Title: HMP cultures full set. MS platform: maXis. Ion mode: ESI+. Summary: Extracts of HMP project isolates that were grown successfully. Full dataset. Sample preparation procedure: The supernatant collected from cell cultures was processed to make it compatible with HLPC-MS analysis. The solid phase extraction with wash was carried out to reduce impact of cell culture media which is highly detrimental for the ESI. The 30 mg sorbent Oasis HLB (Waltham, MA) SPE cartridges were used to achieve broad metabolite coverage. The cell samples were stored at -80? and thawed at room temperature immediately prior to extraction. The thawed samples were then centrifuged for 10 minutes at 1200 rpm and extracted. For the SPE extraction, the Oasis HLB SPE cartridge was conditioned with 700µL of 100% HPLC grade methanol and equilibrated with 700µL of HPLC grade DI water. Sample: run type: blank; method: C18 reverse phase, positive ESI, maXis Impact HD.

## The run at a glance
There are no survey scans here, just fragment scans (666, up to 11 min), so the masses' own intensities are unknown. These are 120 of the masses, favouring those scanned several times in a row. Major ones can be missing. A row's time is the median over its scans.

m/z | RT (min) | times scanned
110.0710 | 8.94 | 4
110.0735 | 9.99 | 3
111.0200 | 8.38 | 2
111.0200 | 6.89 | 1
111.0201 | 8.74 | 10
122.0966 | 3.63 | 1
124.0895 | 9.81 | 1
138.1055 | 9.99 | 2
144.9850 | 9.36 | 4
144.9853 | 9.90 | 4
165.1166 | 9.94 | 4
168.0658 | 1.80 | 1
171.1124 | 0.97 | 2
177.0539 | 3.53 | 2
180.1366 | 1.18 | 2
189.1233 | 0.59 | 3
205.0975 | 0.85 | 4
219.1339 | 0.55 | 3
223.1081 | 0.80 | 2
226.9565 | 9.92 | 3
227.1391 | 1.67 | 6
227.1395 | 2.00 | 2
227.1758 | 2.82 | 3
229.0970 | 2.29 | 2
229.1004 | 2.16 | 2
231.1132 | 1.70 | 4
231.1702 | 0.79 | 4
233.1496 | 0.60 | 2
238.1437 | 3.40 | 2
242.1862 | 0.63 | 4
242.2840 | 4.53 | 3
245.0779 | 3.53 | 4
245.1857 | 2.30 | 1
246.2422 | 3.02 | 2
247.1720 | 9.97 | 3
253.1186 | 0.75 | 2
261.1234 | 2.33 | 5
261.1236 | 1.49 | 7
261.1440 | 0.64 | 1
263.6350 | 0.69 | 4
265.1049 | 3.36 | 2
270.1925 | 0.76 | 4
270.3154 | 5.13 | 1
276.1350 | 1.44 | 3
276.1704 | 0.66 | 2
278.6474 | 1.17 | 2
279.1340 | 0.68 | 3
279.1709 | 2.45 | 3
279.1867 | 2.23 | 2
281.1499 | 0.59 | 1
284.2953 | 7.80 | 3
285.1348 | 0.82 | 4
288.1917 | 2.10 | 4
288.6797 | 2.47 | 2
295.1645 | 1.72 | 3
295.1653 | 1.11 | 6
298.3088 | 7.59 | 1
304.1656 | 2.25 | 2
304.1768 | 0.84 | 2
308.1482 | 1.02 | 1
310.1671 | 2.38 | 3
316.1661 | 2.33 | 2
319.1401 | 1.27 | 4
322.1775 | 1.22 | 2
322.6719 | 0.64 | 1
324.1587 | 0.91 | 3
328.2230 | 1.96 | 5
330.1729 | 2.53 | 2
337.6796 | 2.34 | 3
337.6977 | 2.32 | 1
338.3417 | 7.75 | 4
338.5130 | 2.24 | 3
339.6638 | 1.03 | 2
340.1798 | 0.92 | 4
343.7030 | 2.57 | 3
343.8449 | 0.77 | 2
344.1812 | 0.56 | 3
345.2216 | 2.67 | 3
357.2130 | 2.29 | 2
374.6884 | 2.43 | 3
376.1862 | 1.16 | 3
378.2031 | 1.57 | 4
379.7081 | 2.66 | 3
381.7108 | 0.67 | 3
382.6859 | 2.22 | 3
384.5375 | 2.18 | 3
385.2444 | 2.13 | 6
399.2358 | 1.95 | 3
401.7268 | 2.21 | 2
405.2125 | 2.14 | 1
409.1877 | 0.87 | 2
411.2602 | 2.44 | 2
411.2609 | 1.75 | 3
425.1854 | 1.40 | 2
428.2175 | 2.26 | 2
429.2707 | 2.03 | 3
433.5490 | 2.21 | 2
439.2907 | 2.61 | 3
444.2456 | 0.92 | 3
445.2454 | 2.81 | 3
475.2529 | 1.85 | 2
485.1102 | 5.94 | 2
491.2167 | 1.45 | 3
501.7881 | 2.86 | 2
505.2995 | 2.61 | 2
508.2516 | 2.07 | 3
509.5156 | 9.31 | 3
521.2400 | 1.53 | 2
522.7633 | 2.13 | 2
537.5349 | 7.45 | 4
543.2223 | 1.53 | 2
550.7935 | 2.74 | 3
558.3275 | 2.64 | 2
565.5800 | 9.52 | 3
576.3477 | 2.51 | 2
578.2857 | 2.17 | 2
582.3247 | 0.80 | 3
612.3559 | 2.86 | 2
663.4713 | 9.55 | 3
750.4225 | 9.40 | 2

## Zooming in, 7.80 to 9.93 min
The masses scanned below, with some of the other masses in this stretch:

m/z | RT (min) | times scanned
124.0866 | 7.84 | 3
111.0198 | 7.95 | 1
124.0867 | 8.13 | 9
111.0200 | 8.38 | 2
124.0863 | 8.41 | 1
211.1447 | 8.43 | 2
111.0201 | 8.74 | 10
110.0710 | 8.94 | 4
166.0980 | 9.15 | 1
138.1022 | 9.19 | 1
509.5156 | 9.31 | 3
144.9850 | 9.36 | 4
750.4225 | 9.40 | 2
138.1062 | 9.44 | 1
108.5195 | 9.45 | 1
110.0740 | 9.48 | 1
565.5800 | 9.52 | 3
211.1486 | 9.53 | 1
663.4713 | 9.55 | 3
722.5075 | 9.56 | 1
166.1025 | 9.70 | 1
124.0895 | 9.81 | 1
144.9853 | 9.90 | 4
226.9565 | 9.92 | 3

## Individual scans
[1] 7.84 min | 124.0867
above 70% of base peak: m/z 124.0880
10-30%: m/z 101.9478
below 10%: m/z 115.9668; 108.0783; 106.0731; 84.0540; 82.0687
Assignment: Likely formula C6H9N3 ([M+H]+, ion C6H10N3+).

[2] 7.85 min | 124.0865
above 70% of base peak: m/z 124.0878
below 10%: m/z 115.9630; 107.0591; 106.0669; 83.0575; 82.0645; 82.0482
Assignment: Composition C6H10N3+; not identified further.

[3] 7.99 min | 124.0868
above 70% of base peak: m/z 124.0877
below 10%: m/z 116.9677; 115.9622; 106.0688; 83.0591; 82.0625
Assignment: Composition C6H10N3+; not identified further.

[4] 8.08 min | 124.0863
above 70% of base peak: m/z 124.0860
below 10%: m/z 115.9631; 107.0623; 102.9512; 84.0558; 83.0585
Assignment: Ion formula probably C6H10N3+.

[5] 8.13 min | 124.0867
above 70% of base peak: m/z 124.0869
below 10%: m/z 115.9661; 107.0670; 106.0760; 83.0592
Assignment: Ion formula probably C6H10N3+.

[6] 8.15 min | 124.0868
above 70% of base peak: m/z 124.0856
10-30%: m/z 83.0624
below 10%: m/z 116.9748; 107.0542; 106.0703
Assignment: Ion formula probably C6H10N3+.

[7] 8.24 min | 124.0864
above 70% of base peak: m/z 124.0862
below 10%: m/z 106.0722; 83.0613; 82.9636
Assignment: Ion formula probably C6H10N3+. Confidence 0.88.
Annotated peaks:
124.0862 C6H10N3+ precursor
83.0613 C4H7N2+ (loss of C2H3N)

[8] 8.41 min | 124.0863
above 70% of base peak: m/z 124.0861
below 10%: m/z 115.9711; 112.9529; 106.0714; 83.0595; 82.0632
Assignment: Ion formula probably C6H10N3+.

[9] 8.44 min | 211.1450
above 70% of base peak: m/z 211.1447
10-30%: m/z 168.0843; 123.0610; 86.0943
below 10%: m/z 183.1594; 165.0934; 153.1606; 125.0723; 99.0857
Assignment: Composition C11H19N2O2+; not identified further. This scan alone may not settle the call.

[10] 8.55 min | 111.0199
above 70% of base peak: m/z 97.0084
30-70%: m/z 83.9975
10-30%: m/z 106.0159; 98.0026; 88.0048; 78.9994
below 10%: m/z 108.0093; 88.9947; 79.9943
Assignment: Ion formula probably C2H8O3P+. This scan alone may not settle the call. Some main peaks are unassigned, so the spectrum may be mixed.

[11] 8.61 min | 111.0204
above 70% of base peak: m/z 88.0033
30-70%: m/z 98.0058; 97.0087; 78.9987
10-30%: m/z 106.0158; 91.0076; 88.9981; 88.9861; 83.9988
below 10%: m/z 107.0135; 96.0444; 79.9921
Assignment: Ion formula probably C2H8O3P+. This scan alone may not settle the call. Some main peaks are unassigned, so the spectrum may be mixed.

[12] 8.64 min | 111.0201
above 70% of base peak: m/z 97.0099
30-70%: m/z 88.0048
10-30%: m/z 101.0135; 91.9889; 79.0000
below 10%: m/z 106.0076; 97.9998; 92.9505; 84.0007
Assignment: Ion formula probably C2H8O3P+. This scan alone may not settle the call. Some main peaks are unassigned, so the spectrum may be mixed.

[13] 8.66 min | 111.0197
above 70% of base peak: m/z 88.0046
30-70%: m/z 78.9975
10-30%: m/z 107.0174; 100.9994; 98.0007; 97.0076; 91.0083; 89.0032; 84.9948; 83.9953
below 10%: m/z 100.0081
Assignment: Ion formula probably C2H8O3P+. This scan alone may not settle the call. Some main peaks are unassigned, so the spectrum may be mixed.

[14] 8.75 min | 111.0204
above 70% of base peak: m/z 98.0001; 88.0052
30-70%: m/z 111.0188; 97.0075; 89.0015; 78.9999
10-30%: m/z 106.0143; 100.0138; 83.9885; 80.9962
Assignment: Ion formula probably C2H8O3P+. This scan alone may not settle the call. Some main peaks are unassigned, so the spectrum may be mixed.

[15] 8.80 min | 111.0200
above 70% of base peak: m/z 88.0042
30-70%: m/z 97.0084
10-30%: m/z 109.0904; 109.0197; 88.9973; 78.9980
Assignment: Ion formula probably C2H8O3P+. This scan alone may not settle the call. Some main peaks are unassigned, so the spectrum may be mixed.

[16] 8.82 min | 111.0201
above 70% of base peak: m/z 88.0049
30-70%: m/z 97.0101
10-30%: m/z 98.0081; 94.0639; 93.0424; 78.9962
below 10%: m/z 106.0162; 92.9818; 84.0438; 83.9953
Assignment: Ion formula probably C2H8O3P+. This scan alone may not settle the call. Some main peaks are unassigned, so the spectrum may be mixed.

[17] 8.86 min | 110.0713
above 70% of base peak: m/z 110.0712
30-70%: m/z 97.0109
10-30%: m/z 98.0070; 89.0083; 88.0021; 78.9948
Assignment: Likely formula C5H7N3 ([M+H]+, ion C5H8N3+).

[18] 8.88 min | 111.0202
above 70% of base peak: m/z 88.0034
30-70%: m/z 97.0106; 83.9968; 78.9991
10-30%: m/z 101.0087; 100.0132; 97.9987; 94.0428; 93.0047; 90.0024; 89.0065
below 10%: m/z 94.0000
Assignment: Ion formula probably C2H8O3P+. This scan alone may not settle the call. Some main peaks are unassigned, so the spectrum may be mixed.

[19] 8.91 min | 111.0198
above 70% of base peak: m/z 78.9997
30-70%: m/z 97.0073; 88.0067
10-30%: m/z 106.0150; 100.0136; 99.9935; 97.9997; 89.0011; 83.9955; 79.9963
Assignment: Ion formula probably C2H8O3P+. This scan alone may not settle the call. Some main peaks are unassigned, so the spectrum may be mixed.

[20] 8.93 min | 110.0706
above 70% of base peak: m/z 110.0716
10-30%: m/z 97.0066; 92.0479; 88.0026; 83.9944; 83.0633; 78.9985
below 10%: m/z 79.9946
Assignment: Likely formula C5H7N3 ([M+H]+, ion C5H8N3+).

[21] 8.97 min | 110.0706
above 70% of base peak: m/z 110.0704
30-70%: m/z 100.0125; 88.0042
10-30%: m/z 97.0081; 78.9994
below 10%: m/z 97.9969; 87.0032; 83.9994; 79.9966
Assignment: Composition C5H8N3+; not identified further. This scan alone may not settle the call.

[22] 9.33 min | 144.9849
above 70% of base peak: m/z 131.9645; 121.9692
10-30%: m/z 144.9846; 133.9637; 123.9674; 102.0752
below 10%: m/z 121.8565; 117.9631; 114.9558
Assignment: Reads as inorganic or metal-containing ion. This scan alone may not settle the call. Confidence 0.61.

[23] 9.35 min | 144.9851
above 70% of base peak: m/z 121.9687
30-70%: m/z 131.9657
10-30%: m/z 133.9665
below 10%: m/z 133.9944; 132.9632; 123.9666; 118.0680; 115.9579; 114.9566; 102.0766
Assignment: Reads as inorganic or metal-containing ion. This scan alone may not settle the call. Confidence 0.66.

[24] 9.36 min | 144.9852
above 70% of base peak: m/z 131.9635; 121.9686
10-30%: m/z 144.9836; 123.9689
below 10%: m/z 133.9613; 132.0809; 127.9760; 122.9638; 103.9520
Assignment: Reads as inorganic or metal-containing ion. This scan alone may not settle the call. Confidence 0.72.

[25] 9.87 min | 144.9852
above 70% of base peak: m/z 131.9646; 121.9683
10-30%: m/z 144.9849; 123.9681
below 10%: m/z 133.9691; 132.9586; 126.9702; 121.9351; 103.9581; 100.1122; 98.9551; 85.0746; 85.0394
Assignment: Reads as inorganic or metal-containing ion. This scan alone may not settle the call. Confidence 0.77.

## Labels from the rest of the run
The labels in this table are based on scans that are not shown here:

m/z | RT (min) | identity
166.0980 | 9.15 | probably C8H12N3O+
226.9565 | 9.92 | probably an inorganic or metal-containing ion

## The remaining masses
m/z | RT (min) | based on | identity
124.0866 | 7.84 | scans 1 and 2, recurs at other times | probably C6H9N3 [M+H]+ (perhaps background, or a peak's tail)
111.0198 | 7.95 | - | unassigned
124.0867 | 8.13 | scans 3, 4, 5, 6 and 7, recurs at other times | probably C6H10N3+ (perhaps background, or a peak's tail)
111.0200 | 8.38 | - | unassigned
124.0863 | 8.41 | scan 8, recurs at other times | tentatively C6H10N3+ (perhaps background, or a peak's tail)
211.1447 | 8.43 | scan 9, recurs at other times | probably C11H19N2O2+ (perhaps background, or a peak's tail)
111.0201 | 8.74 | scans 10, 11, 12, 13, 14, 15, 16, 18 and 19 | tentatively C2H8O3P+ (the spectrum may be mixed)
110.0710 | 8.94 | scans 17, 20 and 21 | probably C5H7N3 [M+H]+
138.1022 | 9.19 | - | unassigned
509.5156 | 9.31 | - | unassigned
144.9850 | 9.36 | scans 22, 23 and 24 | probably an inorganic or metal-containing ion
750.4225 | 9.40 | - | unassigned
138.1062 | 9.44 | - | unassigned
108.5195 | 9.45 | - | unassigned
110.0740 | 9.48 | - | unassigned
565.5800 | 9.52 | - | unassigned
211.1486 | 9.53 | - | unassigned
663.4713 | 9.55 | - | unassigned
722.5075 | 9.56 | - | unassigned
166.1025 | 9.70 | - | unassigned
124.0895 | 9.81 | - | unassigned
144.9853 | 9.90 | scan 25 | probably an inorganic or metal-containing ion